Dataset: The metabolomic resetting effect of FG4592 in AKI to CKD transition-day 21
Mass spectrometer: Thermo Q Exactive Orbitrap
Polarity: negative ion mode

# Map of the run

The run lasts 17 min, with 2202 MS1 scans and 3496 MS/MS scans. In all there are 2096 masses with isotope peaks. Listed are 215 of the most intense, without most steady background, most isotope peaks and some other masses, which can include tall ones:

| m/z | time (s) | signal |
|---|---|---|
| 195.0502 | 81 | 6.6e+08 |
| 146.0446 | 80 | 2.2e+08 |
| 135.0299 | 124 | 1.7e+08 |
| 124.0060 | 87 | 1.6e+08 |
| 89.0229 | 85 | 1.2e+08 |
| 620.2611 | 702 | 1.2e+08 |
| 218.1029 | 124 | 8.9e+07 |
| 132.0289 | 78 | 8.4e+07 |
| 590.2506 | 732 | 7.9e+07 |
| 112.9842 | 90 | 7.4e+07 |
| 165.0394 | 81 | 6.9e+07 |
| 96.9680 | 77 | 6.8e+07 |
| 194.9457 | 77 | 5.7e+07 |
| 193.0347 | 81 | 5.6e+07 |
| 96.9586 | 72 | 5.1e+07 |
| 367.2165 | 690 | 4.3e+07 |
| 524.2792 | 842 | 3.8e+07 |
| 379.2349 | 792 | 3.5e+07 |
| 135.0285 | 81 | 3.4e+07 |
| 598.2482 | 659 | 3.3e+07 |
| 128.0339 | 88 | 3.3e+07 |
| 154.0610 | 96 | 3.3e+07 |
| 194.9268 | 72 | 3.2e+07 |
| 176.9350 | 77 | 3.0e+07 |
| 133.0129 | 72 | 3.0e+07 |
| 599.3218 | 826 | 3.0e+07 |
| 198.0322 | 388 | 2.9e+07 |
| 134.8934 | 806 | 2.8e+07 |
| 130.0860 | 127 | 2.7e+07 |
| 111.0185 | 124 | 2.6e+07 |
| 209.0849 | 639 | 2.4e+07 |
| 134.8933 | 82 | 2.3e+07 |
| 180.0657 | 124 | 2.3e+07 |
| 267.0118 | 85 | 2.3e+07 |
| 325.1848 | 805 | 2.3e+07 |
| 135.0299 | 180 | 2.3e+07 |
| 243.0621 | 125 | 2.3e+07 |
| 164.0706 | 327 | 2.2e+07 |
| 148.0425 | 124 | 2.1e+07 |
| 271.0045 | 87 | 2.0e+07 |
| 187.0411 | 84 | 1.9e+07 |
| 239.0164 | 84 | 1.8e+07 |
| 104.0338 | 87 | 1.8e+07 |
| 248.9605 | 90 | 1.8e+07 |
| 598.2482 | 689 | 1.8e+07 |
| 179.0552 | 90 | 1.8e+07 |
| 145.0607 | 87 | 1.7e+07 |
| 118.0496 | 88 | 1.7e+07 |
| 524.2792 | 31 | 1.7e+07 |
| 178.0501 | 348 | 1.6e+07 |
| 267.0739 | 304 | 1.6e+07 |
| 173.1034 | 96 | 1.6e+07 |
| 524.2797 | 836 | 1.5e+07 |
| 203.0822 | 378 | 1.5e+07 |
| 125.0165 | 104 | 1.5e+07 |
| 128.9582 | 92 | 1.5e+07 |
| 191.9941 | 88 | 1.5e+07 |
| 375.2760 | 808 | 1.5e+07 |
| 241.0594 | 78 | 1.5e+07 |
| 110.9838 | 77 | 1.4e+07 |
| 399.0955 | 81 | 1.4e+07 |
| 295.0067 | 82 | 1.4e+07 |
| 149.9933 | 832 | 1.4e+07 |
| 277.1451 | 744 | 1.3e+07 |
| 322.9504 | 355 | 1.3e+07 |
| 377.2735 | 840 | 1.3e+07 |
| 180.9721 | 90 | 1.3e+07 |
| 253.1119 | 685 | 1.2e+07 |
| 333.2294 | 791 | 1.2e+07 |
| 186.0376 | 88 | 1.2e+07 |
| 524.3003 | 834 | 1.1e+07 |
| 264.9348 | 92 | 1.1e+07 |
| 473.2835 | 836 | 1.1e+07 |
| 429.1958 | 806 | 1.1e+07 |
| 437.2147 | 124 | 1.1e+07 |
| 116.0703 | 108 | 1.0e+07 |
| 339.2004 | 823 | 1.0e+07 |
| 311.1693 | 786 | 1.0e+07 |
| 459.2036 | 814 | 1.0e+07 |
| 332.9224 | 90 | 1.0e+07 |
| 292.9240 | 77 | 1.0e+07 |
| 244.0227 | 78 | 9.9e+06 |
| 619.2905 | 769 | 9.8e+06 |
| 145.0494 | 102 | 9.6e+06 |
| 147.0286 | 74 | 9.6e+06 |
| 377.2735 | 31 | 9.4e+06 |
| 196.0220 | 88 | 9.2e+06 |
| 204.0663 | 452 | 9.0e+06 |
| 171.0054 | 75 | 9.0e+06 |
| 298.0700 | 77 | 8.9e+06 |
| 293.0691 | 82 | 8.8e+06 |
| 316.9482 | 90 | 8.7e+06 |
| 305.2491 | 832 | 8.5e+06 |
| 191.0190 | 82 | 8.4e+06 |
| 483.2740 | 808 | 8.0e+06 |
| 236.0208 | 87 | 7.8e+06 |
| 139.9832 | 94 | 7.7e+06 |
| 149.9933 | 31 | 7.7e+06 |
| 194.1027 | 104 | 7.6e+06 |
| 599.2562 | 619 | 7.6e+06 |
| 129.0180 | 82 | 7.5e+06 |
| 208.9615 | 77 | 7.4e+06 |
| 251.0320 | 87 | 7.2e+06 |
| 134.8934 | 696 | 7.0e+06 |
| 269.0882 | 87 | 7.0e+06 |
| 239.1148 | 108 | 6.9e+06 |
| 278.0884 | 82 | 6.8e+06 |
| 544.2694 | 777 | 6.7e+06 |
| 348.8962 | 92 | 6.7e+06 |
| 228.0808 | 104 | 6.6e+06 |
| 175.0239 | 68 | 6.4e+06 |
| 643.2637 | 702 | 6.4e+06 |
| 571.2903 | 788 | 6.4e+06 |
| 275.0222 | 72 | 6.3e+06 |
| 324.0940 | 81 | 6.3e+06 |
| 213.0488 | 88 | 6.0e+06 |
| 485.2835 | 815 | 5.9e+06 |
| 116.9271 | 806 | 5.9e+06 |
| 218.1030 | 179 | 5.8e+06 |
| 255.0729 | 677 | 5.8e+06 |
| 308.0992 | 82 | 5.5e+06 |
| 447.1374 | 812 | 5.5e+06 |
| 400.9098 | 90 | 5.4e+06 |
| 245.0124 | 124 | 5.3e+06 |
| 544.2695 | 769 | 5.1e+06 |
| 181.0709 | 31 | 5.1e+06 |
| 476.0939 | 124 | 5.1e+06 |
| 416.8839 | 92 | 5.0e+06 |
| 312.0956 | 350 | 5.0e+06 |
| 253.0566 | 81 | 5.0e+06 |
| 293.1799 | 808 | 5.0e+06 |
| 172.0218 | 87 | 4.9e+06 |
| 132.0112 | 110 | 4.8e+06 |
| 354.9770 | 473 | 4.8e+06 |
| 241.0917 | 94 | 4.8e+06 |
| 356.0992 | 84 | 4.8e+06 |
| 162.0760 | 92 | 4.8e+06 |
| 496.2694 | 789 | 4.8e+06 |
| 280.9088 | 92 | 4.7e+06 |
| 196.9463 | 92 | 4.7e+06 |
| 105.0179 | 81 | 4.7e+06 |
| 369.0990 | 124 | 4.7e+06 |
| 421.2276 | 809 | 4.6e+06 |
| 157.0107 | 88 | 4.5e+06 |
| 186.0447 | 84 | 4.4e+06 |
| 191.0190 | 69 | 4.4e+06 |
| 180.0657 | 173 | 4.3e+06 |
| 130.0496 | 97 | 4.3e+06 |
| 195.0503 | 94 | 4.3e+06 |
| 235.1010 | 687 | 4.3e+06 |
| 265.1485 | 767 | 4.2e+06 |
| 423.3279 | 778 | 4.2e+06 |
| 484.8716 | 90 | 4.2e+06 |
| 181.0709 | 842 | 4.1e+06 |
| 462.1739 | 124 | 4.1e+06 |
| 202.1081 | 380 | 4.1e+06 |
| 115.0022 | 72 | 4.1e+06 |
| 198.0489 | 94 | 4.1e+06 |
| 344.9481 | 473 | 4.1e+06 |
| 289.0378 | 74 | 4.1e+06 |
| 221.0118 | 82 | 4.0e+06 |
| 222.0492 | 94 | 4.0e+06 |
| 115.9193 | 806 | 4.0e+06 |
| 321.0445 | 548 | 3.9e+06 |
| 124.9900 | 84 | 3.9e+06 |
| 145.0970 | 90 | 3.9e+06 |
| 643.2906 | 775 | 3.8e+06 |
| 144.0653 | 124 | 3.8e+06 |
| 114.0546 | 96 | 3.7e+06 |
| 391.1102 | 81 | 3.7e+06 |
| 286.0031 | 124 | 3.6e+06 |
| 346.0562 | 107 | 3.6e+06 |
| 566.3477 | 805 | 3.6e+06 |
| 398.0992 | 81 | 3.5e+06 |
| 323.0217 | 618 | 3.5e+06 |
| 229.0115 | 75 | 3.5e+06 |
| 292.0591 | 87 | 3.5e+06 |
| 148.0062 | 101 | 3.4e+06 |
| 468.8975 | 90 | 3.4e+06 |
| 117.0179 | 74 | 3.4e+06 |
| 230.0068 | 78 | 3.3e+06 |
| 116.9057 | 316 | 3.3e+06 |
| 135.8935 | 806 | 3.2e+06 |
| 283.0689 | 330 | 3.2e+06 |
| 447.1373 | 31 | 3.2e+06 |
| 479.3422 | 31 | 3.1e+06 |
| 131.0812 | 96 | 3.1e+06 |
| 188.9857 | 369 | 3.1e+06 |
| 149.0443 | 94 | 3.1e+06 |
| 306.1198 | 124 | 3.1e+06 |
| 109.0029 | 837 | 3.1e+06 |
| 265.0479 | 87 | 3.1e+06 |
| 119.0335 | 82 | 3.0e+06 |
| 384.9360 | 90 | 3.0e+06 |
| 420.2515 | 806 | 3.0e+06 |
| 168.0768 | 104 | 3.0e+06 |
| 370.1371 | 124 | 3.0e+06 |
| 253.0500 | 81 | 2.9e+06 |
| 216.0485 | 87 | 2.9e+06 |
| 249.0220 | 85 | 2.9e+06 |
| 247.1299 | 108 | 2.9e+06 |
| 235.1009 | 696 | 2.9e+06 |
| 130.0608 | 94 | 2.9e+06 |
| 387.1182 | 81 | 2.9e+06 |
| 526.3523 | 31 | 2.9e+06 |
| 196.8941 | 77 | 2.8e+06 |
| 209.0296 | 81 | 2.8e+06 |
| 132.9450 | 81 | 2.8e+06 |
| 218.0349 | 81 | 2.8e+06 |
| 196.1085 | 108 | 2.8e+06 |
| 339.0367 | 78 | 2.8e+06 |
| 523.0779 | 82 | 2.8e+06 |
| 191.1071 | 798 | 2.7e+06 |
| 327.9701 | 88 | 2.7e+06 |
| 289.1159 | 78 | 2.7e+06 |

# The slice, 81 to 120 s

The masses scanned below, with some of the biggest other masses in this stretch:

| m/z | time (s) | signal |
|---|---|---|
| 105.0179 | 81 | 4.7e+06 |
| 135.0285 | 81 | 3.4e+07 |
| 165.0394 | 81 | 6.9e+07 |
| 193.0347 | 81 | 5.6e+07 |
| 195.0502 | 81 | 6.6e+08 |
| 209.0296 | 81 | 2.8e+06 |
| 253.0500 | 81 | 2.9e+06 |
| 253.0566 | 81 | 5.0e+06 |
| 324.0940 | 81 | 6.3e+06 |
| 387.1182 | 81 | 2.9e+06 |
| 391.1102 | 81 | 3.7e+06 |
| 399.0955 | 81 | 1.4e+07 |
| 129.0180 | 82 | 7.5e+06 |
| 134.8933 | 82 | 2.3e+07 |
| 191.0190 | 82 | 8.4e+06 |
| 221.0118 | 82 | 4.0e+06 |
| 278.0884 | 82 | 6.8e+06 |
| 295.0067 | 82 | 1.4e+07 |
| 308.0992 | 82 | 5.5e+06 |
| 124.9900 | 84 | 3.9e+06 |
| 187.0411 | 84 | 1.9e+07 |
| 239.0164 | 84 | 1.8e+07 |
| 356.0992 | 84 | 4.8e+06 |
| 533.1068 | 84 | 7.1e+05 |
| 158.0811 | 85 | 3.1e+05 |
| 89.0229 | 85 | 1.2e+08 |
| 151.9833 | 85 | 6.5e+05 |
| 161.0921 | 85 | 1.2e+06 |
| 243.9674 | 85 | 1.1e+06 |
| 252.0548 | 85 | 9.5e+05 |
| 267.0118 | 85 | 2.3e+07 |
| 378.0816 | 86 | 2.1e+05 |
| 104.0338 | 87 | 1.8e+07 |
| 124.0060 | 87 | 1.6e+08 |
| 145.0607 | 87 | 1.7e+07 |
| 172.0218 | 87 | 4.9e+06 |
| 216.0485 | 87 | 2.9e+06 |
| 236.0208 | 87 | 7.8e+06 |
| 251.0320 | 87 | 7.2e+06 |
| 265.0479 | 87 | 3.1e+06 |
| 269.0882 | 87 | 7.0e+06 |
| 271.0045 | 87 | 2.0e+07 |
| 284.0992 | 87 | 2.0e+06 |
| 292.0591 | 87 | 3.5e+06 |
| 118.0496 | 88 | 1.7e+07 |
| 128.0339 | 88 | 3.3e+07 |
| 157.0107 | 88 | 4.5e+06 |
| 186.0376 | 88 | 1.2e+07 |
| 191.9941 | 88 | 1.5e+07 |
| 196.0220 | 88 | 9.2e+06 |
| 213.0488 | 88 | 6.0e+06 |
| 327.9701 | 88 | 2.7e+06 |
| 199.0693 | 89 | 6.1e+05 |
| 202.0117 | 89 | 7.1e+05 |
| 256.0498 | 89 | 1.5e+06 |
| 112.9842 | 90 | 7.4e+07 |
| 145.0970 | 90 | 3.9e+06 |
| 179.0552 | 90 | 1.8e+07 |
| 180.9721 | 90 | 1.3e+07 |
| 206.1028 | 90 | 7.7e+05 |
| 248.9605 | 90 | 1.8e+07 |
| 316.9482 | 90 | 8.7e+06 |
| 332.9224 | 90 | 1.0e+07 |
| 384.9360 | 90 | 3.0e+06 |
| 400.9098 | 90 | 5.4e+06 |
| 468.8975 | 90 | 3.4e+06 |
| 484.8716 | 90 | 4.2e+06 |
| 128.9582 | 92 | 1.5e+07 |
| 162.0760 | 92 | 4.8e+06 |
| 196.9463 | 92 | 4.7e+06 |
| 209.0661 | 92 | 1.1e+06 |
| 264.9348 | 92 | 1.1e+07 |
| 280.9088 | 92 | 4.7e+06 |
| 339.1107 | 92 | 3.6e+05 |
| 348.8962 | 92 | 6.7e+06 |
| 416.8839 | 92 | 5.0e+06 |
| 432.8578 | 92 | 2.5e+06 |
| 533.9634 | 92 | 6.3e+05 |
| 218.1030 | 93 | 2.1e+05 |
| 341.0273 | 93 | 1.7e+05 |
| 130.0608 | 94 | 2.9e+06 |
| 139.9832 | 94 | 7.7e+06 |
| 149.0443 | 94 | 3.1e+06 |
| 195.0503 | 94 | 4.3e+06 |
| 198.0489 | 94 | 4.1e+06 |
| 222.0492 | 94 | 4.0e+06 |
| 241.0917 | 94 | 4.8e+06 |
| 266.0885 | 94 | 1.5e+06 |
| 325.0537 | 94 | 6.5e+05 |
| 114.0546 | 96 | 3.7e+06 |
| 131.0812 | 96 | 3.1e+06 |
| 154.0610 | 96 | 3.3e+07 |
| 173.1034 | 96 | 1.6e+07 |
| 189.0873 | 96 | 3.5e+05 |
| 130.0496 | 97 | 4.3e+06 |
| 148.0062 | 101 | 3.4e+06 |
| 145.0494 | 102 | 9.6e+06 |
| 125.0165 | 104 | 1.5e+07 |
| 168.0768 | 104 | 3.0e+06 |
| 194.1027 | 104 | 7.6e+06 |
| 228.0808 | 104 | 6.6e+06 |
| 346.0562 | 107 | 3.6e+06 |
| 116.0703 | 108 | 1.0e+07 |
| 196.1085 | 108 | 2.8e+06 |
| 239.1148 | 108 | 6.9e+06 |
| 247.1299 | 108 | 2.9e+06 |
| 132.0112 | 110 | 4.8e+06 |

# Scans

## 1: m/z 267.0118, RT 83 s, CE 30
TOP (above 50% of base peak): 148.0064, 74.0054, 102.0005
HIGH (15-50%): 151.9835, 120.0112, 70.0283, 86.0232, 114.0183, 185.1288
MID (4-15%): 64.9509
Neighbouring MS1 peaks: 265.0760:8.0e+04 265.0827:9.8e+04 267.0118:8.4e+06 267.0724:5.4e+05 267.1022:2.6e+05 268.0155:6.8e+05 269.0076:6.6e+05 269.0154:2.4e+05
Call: Ion C7H11N2O5S2-, likely [M-H]- of C7H12N2O5S2; structure open. Estimated probability 0.99.
Peak formulas, by exact mass: 151.9835 C3H6NO2S2-; 148.0064 C4H6NO3S-; 120.0112 C3H6NO2S-; 114.0183 C4H4NO3-; 102.0005 C3H4NOS-; 86.0232 C3H4NO2-; 74.0054 C2H4NS-; 70.0283 C3H4NO-; 64.9509 HS2-
Chance of each structure for C7H12N2O5S2 [M-H]-: NC(CSSCC(NC=O)C(=O)O)C(=O)O (in silico), p=0.17; NC(CSSCC(N)(C=O)C(=O)O)C(=O)O, p=0.05; NC(CSSC(C=O)C(N)C(=O)O)C(=O)O, p=0.04; other, p=0.74

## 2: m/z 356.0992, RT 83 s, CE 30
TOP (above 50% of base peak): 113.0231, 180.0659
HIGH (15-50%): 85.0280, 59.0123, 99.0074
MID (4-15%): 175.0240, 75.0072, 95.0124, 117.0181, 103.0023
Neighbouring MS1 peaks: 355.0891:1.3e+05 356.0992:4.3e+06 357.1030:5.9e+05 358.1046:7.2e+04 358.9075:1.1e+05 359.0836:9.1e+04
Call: Ion C15H18NO9-, likely [M-H]- of C15H19NO9; structure open. Estimated probability 0.97. Likely class: Organooxygen compounds.
Peak formulas, by exact mass: 180.0659 C9H10NO3-; 175.0240 C6H7O6-; 117.0181 C4H5O4-; 113.0231 C5H5O3-; 103.0023 C3H3O4-; 99.0074 C4H3O3-; 95.0124 C5H3O2-; 85.0280 C4H5O2-; 75.0072 C2H3O3-; 59.0123 C2H3O2-
Chance of each structure for C15H19NO9 [M-H]-: 2-methoxyacetaminophen glucuronide, COc1cc(OC2OC(C(=O)O)C(O)C(O)C2O)ccc1NC(C)=O, p=0.07; COc1cc(NC(C)=O)ccc1OC1OC(C(=O)O)C(O)C(O)C1O, p=0.04; other, p=0.89

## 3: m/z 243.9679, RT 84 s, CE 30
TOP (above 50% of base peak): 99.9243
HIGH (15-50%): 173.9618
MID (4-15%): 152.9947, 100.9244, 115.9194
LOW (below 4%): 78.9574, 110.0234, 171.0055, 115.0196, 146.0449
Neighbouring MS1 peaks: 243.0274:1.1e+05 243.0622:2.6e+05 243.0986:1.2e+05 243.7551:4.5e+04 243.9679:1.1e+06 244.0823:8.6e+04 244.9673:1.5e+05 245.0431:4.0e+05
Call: Reads as inorganic or metal-containing ion. Estimated probability 0.80.

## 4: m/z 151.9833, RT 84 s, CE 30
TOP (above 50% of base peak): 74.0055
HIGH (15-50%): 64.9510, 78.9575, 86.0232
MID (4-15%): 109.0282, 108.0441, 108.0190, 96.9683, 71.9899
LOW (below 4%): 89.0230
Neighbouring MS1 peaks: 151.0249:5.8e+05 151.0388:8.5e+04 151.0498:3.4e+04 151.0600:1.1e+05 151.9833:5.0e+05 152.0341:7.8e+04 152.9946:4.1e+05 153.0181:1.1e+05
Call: Comes out with scan 1, whose fragments include this mass, so it may be a piece formed before the scan. Without that clue: Ion C3H6NO2S2-, likely [M-H]- of C3H7NO2S2; structure open. Estimated probability 0.99.
Peak formulas, by exact mass: 86.0232 C3H4NO2- (loss of H2S2); 74.0055 C2H4NS- (loss of CH2O2S); 71.9899 C2H2NS- (loss of CH4O2S); 64.9510 HS2- (loss of C3H5NO2)
Chance of each structure for C3H7NO2S2 [M-H]-: Thiocysteine, NC(CSS)C(=O)O, p=0.49; other, p=0.51

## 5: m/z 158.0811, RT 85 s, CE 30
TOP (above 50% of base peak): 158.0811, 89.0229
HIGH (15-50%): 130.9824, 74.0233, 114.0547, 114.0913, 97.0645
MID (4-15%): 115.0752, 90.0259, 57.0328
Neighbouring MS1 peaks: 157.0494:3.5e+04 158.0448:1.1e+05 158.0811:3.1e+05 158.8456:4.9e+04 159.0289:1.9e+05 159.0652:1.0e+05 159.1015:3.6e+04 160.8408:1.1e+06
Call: Ion C7H12NO3-, likely [M-H]- of C7H13NO3; structure open. Estimated probability 0.81.
Peak formulas, by exact mass: 158.0811 C7H12NO3- precursor; 115.0752 C6H11O2- (loss of HNCO); 114.0913 C6H12NO- (loss of CO2); 114.0547 C5H8NO2- (loss of C2H4O); 97.0645 C6H9O- (loss of CH3NO2); 89.0229 C3H5O3- (loss of C4H7N); 74.0233 C2H4NO2- (loss of C5H8O); 57.0328 C3H5O-

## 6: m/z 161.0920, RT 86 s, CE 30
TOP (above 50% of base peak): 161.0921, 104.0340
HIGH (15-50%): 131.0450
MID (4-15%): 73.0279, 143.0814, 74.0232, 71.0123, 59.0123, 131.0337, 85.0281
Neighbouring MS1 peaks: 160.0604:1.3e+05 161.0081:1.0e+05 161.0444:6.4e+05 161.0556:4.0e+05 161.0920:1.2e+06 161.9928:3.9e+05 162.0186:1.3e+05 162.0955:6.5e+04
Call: Tentative composition C6H13N2O3-. Estimated probability 0.80.
Peak formulas, by exact mass: 161.0921 C6H13N2O3- precursor; 143.0814 C6H11N2O2- (loss of H2O); 131.0450 C4H7N2O3- (loss of C2H6); 104.0340 C3H6NO3- (loss of C3H7N); 85.0281 C4H5O2- (loss of C2H8N2O); 74.0232 C2H4NO2- (loss of C4H9NO); 73.0279 C3H5O2- (loss of C3H8N2O); 71.0123 C3H3O2- (loss of C3H10N2O); 59.0123 C2H3O2-

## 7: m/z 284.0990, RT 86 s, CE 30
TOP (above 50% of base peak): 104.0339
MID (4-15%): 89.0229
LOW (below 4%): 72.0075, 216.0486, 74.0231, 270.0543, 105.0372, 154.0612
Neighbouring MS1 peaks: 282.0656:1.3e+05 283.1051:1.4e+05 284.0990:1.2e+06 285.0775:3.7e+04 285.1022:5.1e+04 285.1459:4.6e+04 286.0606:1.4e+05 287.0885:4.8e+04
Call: Ion C9H18NO9-, likely [M-H]- of C9H19NO9; structure open. Estimated probability 0.83.
Peak formulas, by exact mass: 104.0339 C3H6NO3-; 89.0229 C3H5O3-
Chance of each structure: NC(CO)C(=O)OC(O)C(O)C(O)C(O)C(O)CO as [M-H]- (in silico), p=0.16; NC(CO)C(=O)OCC(O)C(O)C(O)CO as [M+HCOO]-, p=0.07; other, p=0.77

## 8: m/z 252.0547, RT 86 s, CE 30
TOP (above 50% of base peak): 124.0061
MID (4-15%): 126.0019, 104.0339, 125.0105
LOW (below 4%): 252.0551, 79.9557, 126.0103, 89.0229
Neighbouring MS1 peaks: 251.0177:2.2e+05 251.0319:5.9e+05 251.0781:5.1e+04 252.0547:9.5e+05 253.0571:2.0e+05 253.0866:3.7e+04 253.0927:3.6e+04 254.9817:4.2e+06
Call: Ion C8H14NO6S-, likely [M-H]- of C8H15NO6S; structure open. A better scan would help confirm this. Estimated probability 0.88.
Peak formulas, by exact mass: 252.0551 C8H14NO6S- precursor; 124.0061 C2H6NO3S-; 104.0339 C3H6NO3-

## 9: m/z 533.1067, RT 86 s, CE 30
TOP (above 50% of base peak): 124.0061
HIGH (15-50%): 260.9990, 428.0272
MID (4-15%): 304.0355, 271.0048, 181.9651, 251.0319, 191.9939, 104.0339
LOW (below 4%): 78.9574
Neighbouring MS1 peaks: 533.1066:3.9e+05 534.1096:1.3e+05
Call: Small ions: 104.0339 C3H6NO3-. Ranked ion formulas (unconfirmed): C15H27N4O13P2- 0.26. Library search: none.

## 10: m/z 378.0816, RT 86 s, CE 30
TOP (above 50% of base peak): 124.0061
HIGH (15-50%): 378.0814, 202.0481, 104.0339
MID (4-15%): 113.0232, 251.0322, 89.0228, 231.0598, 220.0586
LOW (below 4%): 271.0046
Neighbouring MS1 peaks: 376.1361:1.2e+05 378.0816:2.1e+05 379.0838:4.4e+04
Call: The ion is C15H17NNaO9-. Another ion of the same compound would help confirm this. Some main peaks are unassigned, so the spectrum may be mixed.

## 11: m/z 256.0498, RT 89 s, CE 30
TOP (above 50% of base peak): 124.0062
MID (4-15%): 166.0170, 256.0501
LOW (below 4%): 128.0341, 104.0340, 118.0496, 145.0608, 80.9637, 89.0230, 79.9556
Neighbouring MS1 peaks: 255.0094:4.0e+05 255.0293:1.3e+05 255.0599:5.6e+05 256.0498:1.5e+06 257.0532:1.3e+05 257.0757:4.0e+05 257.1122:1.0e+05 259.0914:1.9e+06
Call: Ion C7H14NO7S-, likely [M-H]- of C7H15NO7S; structure open. Estimated probability 0.93.
Peak formulas, by exact mass: 166.0170 C4H8NO4S- (loss of C3H6O3); 124.0062 C2H6NO3S-
Chance of each structure for C7H15NO7S [M-H]-: O=CC(O)C(O)C(O)CNCCS(=O)(=O)O (in silico), p=0.07; O=S(=O)(O)CCNC1OC(CO)C(O)C1O (in silico), p=0.03; other, p=0.90

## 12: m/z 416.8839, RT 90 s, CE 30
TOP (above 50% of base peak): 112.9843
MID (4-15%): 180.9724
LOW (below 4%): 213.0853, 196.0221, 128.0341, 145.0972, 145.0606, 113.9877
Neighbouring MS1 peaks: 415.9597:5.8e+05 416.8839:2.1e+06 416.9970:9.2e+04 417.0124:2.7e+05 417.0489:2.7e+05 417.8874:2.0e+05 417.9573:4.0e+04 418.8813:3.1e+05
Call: Reads as inorganic or metal-containing ion. Estimated probability 0.80.

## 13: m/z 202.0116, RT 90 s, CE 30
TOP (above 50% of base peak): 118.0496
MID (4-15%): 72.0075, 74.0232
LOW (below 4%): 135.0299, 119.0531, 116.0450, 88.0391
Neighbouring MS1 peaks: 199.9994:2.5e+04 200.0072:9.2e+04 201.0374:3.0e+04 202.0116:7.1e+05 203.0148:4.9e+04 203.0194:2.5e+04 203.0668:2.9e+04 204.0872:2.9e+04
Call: Small ions: 74.0232 C2H4NO2-, 72.0075 C2H2NO2-. No confident formula. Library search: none.

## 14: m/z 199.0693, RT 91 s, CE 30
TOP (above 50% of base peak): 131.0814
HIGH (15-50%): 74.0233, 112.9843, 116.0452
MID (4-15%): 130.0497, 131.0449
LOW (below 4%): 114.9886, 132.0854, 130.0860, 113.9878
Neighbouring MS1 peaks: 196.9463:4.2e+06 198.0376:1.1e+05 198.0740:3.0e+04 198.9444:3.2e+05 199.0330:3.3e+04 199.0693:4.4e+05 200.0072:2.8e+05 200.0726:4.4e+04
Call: Tentative composition C6H12N2NaO4-. Another ion of the same compound would help confirm this. Estimated probability 0.77.
Peak formulas, by exact mass: 131.0814 C5H11N2O2- (loss of CHNaO2); 131.0449 C4H7N2O3- (loss of C2H5NaO); 130.0497 C5H8NO3- (loss of CH4NNaO); 112.9843 C2H2NaO4- (loss of C4H10N2); 74.0233 C2H4NO2-

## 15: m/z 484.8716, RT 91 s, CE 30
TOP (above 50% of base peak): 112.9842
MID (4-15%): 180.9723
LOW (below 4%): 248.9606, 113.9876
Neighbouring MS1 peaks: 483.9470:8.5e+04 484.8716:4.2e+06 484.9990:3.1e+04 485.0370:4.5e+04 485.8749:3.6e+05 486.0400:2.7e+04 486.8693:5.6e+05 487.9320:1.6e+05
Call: Reads as inorganic or metal-containing ion. Estimated probability 0.80.

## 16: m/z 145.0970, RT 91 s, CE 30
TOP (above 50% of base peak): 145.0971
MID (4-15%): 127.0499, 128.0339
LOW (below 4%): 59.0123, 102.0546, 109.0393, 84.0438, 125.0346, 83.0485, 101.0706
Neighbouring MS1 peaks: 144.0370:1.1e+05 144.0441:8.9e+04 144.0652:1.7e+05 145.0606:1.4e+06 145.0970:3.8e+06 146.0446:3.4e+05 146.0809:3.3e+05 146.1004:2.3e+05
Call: The ion is C6H13N2O2-. A better scan would help confirm this.

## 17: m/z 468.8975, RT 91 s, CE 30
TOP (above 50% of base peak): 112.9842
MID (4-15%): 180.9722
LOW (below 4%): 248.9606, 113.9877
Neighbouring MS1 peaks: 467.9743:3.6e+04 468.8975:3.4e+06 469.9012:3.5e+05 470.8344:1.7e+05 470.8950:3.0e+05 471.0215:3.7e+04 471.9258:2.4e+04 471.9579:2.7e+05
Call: Reads as salt cluster ion (C7H3O10F6Na3K-). Estimated probability 0.67.

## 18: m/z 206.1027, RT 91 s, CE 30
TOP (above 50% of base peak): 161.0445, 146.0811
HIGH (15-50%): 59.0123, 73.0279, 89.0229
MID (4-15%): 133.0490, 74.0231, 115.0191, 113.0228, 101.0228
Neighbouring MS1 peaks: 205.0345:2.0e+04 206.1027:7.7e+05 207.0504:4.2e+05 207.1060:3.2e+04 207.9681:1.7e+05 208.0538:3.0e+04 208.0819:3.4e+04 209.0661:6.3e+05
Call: The ion is C8H16NO5-. Estimated probability 0.95.
Peak formulas, by exact mass: 161.0445 C6H9O5- (loss of C2H7N); 146.0811 C6H12NO3- (loss of C2H4O2); 133.0490 C5H9O4- (loss of C3H7NO); 113.0228 C5H5O3-; 101.0228 C4H5O3-; 89.0229 C3H5O3-; 74.0231 C2H4NO2-; 73.0279 C3H5O2-; 59.0123 C2H3O2-

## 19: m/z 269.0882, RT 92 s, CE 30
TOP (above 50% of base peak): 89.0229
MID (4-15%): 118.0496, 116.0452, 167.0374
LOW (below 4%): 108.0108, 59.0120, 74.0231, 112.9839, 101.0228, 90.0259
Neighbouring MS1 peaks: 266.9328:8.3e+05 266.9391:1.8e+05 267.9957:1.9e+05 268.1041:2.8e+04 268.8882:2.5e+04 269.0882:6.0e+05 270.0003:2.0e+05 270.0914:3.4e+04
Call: The ion is C9H17O9-. Estimated probability 0.99.
Peak formulas, by exact mass: 89.0229 C3H5O3-
Chance of each structure: [(2S,3S,4R)-2,3,4,5-tetrahydroxypentyl] 2-hydroxypropanoate, CC(O)C(=O)OCC(O)C(O)C(O)CO as [M+HCOO]-, p=0.16; CC(O)C(=O)OC(O)C(O)C(O)C(O)C(O)CO as [M-H]-, p=0.09; other, p=0.75

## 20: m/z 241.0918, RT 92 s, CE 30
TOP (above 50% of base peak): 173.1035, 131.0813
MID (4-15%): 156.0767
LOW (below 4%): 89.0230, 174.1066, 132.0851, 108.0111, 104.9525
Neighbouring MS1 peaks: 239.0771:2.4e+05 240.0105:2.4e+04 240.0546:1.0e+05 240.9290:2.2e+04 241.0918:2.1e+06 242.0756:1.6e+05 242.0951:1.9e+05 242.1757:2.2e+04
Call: [M-H+HCOONa]- of C6H14N4O2, probably Arginine, NC(N)=NCCCC(N)C(=O)O. Another ion of the same compound would help confirm this. Estimated probability 0.81.
Peak formulas, by exact mass: 173.1035 C6H13N4O2- (loss of CHNaO2); 156.0767 C6H10N3O2- (loss of CH4NNaO2); 131.0813 C5H11N2O2-

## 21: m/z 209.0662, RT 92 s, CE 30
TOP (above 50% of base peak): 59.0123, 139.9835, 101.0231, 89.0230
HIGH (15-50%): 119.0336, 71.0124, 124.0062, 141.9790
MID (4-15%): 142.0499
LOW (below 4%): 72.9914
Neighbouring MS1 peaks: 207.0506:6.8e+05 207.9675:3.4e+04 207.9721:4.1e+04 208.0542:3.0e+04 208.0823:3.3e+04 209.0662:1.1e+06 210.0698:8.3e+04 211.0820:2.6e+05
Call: The ion is C7H13O7-. Estimated probability 0.99.
Peak formulas, by exact mass: 119.0336 C4H7O4- (loss of C3H6O3); 101.0231 C4H5O3-; 89.0230 C3H5O3-; 71.0124 C3H3O2-; 59.0123 C2H3O2-

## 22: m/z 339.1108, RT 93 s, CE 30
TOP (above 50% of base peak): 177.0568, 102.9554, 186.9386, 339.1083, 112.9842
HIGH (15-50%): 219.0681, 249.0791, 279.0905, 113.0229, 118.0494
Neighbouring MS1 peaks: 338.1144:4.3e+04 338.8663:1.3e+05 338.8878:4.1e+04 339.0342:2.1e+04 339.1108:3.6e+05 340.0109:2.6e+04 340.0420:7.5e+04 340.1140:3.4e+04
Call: Mass differences fit C2H4O2 to 279.0905, C6H10O5 to 177.0568. Small ions: 118.0494 C4H8NO3-. No confident formula. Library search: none.

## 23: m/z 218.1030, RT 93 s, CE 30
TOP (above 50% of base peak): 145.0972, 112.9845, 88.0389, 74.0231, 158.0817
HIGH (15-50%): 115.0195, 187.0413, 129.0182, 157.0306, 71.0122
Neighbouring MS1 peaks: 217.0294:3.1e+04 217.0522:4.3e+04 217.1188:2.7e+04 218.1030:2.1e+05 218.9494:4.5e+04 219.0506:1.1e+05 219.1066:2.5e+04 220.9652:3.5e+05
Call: The ion is C9H16NO5-. A better scan would help confirm this.

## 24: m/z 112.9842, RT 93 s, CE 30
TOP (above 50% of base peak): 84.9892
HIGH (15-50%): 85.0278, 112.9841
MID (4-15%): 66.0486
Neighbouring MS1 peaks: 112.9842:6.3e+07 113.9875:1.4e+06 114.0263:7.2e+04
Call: Tentative composition C2F3O2-. Estimated probability 0.51.
Peak formulas, by exact mass: 112.9841 C2F3O2- precursor; 84.9892 CF3O- (loss of CO)
Chance of each structure for C2HF3O2 [M-H]-: Trifluoroacetic acid, O=C(O)C(F)(F)F, p=0.26; other, p=0.74

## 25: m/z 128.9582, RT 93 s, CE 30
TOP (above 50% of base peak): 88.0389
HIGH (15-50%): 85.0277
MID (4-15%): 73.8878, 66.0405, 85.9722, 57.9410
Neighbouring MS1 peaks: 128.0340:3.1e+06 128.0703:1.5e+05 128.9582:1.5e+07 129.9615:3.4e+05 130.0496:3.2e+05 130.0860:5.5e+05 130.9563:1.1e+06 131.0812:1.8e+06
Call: Tentative composition C3HN2S2-.

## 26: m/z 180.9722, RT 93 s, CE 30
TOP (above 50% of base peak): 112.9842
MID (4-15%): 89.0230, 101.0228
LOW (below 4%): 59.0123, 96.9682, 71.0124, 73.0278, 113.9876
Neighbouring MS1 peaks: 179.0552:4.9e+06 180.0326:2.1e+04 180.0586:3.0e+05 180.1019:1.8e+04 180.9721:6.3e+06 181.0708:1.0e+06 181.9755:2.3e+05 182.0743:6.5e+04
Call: [M-H+HCOONa]- of C2HF3O2; best candidate, uncertain: Trifluoroacetic acid, O=C(O)C(F)(F)F. Another ion of the same compound would help confirm this. Estimated probability 0.69.
Peak formulas, by exact mass: 112.9842 C2F3O2- (loss of CHNaO2)

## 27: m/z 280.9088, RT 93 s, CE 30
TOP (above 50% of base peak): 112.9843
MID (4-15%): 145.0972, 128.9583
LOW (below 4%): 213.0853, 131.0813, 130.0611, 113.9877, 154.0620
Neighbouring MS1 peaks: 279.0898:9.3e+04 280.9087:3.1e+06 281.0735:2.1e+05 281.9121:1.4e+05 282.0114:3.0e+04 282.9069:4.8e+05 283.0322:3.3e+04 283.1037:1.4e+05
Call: Reads as salt cluster ion (C4H4O8NaK2-). Estimated probability 0.94.

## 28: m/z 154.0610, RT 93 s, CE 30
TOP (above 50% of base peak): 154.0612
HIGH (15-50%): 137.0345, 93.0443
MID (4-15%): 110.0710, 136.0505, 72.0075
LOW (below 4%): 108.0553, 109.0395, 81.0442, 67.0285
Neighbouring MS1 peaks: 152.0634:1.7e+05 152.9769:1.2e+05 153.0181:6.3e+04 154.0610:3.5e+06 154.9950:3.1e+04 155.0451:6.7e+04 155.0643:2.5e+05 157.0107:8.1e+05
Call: Putatively histidine (C6H9N3O2, [M-H]-): NC(Cc1c[nH]cn1)C(=O)O.
Peak formulas, by exact mass: 154.0612 C6H8N3O2- precursor; 137.0345 C6H5N2O2- (loss of NH3); 136.0505 C6H6N3O- (loss of H2O); 110.0710 C5H8N3- (loss of CO2); 109.0395 C5H5N2O- (loss of CH3NO); 108.0553 C5H6N3- (loss of CH2O2); 93.0443 C5H5N2- (loss of CH3NO2); 81.0442 C4H5N2- (*Cc1c[nH]cn1); 72.0075 C2H2NO2- (loss of C4H6N2); 67.0285 C3H3N2- (loss of C3H5NO2)

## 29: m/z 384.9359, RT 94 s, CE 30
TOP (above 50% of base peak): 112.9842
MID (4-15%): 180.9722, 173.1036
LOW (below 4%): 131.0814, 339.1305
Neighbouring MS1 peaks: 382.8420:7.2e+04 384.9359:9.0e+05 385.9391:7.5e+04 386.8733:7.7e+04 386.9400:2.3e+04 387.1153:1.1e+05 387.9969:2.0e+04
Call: Reads as inorganic or metal-containing ion. Estimated probability 0.80.

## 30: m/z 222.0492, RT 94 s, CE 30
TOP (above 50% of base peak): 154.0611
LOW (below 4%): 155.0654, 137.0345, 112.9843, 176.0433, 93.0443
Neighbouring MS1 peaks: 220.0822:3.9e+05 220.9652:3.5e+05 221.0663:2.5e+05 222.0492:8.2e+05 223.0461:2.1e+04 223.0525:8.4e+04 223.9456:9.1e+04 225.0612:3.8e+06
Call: Appears at about the same time as scan 28, and the two masses fit one molecule, C6H9N3O2, as [M-H]- there and [M-H+HCOONa]- here. [M-H+HCOONa]- of C6H9N3O2, probably histidine, NC(Cc1c[nH]cn1)C(=O)O. Another ion of the same compound would help confirm this. Estimated probability 0.83.
Peak formulas, by exact mass: 154.0611 C6H8N3O2- (loss of CHNaO2)

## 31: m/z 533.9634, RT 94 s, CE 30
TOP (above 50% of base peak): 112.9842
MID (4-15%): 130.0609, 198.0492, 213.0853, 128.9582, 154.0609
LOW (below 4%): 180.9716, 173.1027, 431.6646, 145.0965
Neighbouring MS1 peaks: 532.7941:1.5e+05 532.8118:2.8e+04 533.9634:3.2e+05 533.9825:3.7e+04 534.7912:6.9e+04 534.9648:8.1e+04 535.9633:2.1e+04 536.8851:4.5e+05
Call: Reads as inorganic or metal-containing ion. Estimated probability 0.80.

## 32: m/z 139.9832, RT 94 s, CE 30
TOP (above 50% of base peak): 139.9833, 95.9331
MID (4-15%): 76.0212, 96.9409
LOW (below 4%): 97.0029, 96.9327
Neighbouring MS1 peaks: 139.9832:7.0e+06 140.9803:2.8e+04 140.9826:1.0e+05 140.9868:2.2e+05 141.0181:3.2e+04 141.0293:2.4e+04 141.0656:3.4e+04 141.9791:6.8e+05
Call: [M-H]- of C2H7NO2S2; best candidate, uncertain: [hydroxysulfonothioyl(methyl)amino]methane, CN(C)S(=O)(O)=S. Estimated probability 0.51.
Peak formulas, by exact mass: 139.9833 C2H6NO2S2- precursor; 96.9409 HO2S2- (loss of C2H5N); 76.0212 C2H6NS- (loss of O2S)
Chance of each structure for C2H7NO2S2 [M-H]-: [hydroxysulfonothioyl(methyl)amino]methane, CN(C)S(=O)(O)=S, p=0.51; Thiotaurine, NCCS(=O)(O)=S, p=0.12; (hydroxysulfonothioylamino)ethane, CCNS(=O)(O)=S, p=0.04; other, p=0.33

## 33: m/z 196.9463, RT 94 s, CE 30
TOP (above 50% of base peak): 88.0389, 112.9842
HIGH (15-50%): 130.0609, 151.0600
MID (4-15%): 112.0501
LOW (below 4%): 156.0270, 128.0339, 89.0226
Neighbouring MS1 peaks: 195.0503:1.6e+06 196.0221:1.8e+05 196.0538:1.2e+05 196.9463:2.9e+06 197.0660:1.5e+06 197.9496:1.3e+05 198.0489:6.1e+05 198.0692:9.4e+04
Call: Reads as salt cluster ion (C3H3O6NaK-). A better scan would help confirm this. Estimated probability 0.95.

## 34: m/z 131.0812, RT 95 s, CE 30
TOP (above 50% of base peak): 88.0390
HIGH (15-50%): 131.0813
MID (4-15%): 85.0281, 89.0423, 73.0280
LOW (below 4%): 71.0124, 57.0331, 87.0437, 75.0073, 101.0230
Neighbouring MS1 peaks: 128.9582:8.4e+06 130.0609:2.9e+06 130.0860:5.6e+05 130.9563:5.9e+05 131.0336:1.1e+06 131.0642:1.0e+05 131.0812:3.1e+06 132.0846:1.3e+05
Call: Comes out with scan 20, whose fragments include this mass, so it may be a piece broken off in the ion source. Without that clue: Ion C5H11N2O2-, likely [M-H]- of C5H12N2O2; structure open. Estimated probability 0.94.
Peak formulas, by exact mass: 131.0813 C5H11N2O2- precursor; 88.0390 C3H6NO2- (loss of C2H5N); 85.0281 C4H5O2- (loss of CH6N2); 73.0280 C3H5O2- (loss of C2H6N2)
Chance of each structure for C5H12N2O2 [M-H]-: 2-(1-aminoethylamino)propanoic acid, CC(N)NC(C)C(=O)O, p=0.33; other, p=0.67

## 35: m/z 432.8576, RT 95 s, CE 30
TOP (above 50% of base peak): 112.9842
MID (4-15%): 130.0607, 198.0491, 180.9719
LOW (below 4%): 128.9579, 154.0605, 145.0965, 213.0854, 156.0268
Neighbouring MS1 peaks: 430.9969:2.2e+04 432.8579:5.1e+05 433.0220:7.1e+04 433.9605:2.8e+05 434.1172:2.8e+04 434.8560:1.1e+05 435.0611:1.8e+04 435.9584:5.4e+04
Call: Reads as inorganic or metal-containing ion. Estimated probability 0.80.

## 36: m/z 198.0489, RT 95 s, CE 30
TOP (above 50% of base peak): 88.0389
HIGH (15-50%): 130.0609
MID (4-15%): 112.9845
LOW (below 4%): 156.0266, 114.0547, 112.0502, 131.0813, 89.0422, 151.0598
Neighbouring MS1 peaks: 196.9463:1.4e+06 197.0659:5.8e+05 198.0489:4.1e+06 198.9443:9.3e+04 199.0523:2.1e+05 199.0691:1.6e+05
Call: Ion C5H9N3NaO4-, likely [M-H+HCOONa]- of C4H9N3O2; structure open. Another ion of the same compound would help confirm this. Estimated probability 0.72.
Peak formulas, by exact mass: 130.0609 C4H8N3O2- (loss of CHNaO2); 112.9845 C2H2NaO4- (loss of C3H7N3); 88.0389 C3H6NO2-

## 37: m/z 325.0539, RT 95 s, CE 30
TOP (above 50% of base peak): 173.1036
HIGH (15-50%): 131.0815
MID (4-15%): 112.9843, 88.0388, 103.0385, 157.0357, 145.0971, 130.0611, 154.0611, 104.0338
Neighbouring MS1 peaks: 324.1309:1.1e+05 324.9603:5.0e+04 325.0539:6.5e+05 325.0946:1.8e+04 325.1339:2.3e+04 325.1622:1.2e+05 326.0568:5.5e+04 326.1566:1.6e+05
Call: Small ions: 104.0338 C3H6NO3-, 103.0385 C4H7O3-, 88.0388 C3H6NO2-. No confident formula. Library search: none.

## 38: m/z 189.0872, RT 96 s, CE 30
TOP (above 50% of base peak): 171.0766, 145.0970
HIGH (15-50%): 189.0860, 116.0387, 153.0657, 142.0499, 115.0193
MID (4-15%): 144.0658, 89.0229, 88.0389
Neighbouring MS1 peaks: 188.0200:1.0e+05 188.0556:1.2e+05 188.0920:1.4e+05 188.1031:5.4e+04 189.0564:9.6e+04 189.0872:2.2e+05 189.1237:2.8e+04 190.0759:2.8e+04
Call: Ion C7H13N2O4-, likely [M-H]- of C7H14N2O4; structure open. Estimated probability 0.95.
Peak formulas, by exact mass: 189.0860 C7H13N2O4- precursor; 171.0766 C7H11N2O3- (loss of H2O); 153.0657 C7H9N2O2- (loss of 2 H2O); 145.0970 C6H13N2O2- (loss of CO2); 144.0658 C6H10NO3- (loss of CH3NO); 142.0499 C6H8NO3- (loss of CH5NO); 89.0229 C3H5O3-; 88.0389 C3H6NO2-

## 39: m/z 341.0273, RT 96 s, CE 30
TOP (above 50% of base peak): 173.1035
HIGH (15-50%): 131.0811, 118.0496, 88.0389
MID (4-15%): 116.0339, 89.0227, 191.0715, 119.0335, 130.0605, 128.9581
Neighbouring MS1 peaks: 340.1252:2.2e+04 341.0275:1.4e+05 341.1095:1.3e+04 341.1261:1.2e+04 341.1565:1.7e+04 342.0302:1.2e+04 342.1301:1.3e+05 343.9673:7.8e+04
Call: Small ions: 118.0496 C4H8NO3-, 116.0339 C4H6NO3-, 89.0227 C3H5O3-, 88.0389 C3H6NO2-. No confident formula. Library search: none.

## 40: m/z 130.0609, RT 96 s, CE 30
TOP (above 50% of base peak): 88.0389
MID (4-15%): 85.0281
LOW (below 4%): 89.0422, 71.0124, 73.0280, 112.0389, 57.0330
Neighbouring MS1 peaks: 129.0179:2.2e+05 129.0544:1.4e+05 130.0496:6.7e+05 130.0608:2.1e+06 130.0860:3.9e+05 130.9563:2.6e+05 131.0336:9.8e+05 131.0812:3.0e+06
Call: Comes out with scan 36, and together they fit one molecule, C4H9N3O2, as [M-H+HCOONa]- there and [M-H]- here. That would make the ion C4H8N3O2-.
Peak formulas, by exact mass: 88.0389 C3H6NO2- (loss of CH2N2)
Chance of each structure for C4H9N3O2 [M-H]-: 2-carbamimidamidopropanoic acid, CC(NC(=N)N)C(=O)O, p=0.10; Creatine, CN(CC(=O)O)C(=N)N, p=0.08; other, p=0.82

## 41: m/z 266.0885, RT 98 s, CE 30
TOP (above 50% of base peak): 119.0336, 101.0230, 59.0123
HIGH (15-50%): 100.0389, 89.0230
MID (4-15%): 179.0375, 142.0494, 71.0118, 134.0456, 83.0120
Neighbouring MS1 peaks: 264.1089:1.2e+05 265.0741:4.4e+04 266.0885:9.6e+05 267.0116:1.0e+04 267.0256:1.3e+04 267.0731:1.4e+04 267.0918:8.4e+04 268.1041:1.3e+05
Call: C8H15NO6, seen as [M+HCOO]-. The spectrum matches N-acetylglucosamine, CC(=O)NC1C(O)OC(CO)C(O)C1O (MSI level 2). Could also be N-Acetyl-D-Mannosamine (CC(O)=NC(C=O)C(O)C(O)C(O)CO).
Peak formulas, by exact mass: 142.0494 C6H8NO3-; 119.0336 C4H7O4-; 101.0230 C4H5O3-; 100.0389 C4H6NO2-; 89.0230 C3H5O3-; 83.0120 C4H3O2-; 71.0118 C3H3O2-; 59.0123 C2H3O2-

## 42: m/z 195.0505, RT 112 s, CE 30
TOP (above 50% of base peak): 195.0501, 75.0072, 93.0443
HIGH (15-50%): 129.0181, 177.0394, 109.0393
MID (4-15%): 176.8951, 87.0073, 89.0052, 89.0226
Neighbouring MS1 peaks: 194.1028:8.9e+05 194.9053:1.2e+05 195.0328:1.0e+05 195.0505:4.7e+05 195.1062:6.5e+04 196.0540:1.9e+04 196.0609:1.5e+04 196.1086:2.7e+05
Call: The ion is C6H11O7-. Estimated probability 1.00.
Peak formulas, by exact mass: 195.0501 C6H11O7- precursor; 177.0394 C6H9O6- (loss of H2O); 129.0181 C5H5O4-; 89.0226 C3H5O3-; 87.0073 C3H3O3-; 75.0072 C2H3O3-

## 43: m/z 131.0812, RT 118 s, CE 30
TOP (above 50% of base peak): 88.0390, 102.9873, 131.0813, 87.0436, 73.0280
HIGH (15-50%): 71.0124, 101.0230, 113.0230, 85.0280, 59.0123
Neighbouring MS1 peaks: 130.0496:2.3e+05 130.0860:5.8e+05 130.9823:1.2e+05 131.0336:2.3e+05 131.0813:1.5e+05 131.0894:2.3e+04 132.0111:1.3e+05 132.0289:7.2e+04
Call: This mass peaks at the same time as that of scan 20, whose fragments include this mass, so it may be a piece formed before the scan. Without that clue: Ion C5H11N2O2-, likely [M-H]- of C5H12N2O2; structure open. Estimated probability 0.96.
Peak formulas, by exact mass: 131.0813 C5H11N2O2- precursor; 88.0390 C3H6NO2- (loss of C2H5N); 87.0436 C4H7O2- (loss of CH4N2); 85.0280 C4H5O2- (loss of CH6N2); 73.0280 C3H5O2- (loss of C2H6N2); 71.0124 C3H3O2- (loss of C2H8N2); 59.0123 C2H3O2- (loss of C3H8N2)
Chance of each structure for C5H12N2O2 [M-H]-: 2-(1-aminoethylamino)propanoic acid, CC(N)NC(C)C(=O)O, p=0.33; other, p=0.67

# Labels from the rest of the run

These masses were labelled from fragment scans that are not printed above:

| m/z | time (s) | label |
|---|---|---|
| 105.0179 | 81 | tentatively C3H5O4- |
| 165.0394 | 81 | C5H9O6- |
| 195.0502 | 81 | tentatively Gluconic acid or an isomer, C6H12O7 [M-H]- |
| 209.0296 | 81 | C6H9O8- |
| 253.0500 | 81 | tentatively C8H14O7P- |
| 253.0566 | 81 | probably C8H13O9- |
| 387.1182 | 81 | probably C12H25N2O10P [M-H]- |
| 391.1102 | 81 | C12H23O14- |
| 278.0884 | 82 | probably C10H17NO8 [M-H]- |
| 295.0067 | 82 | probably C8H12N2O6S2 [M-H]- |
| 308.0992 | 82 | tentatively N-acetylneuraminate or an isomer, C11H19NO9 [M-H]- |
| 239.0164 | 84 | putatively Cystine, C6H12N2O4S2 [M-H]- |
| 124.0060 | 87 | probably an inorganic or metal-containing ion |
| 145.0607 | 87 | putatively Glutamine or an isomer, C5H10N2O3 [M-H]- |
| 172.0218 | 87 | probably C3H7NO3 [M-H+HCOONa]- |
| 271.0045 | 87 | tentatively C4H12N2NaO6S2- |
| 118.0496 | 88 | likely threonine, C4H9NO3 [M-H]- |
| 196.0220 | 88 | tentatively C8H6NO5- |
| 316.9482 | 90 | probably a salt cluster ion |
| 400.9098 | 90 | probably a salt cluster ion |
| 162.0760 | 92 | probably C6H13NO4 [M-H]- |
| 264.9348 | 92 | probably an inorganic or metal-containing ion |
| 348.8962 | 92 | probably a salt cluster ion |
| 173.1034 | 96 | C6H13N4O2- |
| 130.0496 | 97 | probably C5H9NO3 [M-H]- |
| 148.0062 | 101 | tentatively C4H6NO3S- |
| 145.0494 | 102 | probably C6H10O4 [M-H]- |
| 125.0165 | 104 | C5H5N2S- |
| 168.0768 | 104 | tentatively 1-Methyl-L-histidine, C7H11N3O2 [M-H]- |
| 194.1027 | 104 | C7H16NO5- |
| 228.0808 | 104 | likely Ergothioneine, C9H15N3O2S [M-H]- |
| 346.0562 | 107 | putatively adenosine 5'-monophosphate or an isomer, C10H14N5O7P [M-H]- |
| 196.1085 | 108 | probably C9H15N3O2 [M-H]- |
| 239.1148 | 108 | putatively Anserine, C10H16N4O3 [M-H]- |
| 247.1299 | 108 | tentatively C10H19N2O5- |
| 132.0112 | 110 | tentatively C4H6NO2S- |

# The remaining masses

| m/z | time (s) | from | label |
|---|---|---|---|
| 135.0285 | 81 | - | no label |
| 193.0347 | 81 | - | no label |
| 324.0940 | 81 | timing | probably [M+HCOO]- of the molecule that gives 278.0884 (C10H17NO8) |
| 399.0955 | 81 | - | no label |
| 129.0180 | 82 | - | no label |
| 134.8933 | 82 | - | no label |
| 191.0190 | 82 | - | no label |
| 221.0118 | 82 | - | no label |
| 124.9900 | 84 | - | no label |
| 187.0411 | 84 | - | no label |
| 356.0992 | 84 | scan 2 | probably C15H19NO9 [M-H]- |
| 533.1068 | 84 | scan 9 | no label |
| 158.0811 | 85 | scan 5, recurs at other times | probably C7H13NO3 [M-H]- (perhaps background, or a peak's tail) |
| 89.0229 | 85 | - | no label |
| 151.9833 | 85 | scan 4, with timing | C3H6NO2S2-, probably an in-source fragment of the molecule that gives 267.0118 (C7H12N2O5S2) |
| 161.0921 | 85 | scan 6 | tentatively C6H13N2O3- |
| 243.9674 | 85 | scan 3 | probably an inorganic or metal-containing ion |
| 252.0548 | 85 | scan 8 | probably C8H15NO6S [M-H]- |
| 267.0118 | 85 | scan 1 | probably C7H12N2O5S2 [M-H]- |
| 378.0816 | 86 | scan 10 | probably C15H17NNaO9- (the spectrum may be mixed) |
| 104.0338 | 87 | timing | probably [M-H]- of the molecule that gives 172.0218 (C3H7NO3) |
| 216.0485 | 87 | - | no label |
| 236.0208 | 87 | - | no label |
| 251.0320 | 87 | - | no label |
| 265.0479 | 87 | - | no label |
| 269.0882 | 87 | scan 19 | C9H17O9- |
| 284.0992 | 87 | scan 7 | probably C9H19NO9 [M-H]- |
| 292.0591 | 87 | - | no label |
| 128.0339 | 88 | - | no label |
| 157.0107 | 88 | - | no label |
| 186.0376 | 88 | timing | probably [M-H+HCOONa]- of the molecule that gives 118.0496 (likely threonine) |
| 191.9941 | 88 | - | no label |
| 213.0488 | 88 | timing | probably [M-H+HCOONa]- of the molecule that gives 145.0607 (putatively Glutamine or an isomer) |
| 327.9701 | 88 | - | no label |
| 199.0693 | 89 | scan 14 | tentatively C6H12N2NaO4- |
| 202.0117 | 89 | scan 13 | no label |
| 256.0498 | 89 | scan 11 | probably C7H15NO7S [M-H]- |
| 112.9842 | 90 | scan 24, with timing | probably [M-H]- of the molecule that gives 180.9721 (tentatively Trifluoroacetic acid), usually a lab contaminant |
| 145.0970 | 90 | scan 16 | probably C6H13N2O2- |
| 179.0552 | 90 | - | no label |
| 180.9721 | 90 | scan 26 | tentatively Trifluoroacetic acid, C2HF3O2 [M-H+HCOONa]-, usually a lab contaminant |
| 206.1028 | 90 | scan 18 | C8H16NO5- |
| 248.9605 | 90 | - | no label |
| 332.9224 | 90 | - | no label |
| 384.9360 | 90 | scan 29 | probably an inorganic or metal-containing ion |
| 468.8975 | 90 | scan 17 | probably a salt cluster ion |
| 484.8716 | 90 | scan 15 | probably an inorganic or metal-containing ion |
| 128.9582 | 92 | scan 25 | tentatively C3HN2S2- |
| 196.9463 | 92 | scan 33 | probably a salt cluster ion |
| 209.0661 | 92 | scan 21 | C7H13O7- |
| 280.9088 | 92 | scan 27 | probably a salt cluster ion |
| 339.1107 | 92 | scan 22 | no label |
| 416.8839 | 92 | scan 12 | probably an inorganic or metal-containing ion |
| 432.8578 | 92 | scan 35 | probably an inorganic or metal-containing ion |
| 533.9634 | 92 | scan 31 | probably an inorganic or metal-containing ion |
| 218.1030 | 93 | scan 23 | probably C9H16NO5- |
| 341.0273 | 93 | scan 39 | no label |
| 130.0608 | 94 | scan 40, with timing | probably [M-H]- of the molecule that gives 198.0489 (C4H9N3O2) |
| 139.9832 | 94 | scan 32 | tentatively [hydroxysulfonothioyl(methyl)amino]methane, C2H7NO2S2 [M-H]- |
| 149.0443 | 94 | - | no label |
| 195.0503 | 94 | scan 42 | C6H11O7- |
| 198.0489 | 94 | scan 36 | probably C4H9N3O2 [M-H+HCOONa]- |
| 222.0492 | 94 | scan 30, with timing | probably [M-H+HCOONa]- of the molecule that gives 154.0610 (putatively histidine) |
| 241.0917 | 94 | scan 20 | likely Arginine, C6H14N4O2 [M-H+HCOONa]- |
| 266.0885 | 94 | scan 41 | putatively N-acetylglucosamine or an isomer, C8H15NO6 [M+HCOO]- |
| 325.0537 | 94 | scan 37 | no label |
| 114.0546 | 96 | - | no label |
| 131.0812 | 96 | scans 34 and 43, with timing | C5H11N2O2-, probably an in-source fragment of the molecule that gives 241.0917 (likely Arginine) |
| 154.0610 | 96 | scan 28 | putatively histidine, C6H9N3O2 [M-H]- |
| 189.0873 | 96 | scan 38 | probably C7H14N2O4 [M-H]- |
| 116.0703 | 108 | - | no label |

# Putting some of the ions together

- At 82 s, 2 masses probably come from one molecule, C10H17NO8: 278.0884 [M-H]- and 324.0940 [M+HCOO]-.
- At 85 s, 2 masses probably come from one molecule, C7H12N2O5S2: 267.0118 [M-H]- and 151.9833 fragment.
- At 87 s, 2 masses probably come from one molecule, putatively Glutamine or an isomer (C5H10N2O3): 145.0607 [M-H]- and 213.0488 [M-H+HCOONa]-.
- At 87 s, 2 masses probably come from one molecule, C3H7NO3: 172.0218 [M-H+HCOONa]- and 104.0338 [M-H]-.
- At 88 s, 2 masses probably come from one molecule, likely threonine (C4H9NO3): 118.0496 [M-H]- and 186.0376 [M-H+HCOONa]-.
- At 90 s, 2 masses probably come from one molecule, tentatively Trifluoroacetic acid (C2HF3O2), usually a lab contaminant: 180.9721 [M-H+HCOONa]- and 112.9842 [M-H]-.
- At 94 s, 2 masses probably come from one molecule, likely Arginine (C6H14N4O2): 241.0917 [M-H+HCOONa]- and 131.0812 fragment.
- At 94 s, 2 masses probably come from one molecule, C4H9N3O2: 198.0489 [M-H+HCOONa]- and 130.0608 [M-H]-.
- At 96 s, 2 masses probably come from one molecule, putatively histidine (C6H9N3O2): 154.0610 [M-H]- and 222.0492 [M-H+HCOONa]-.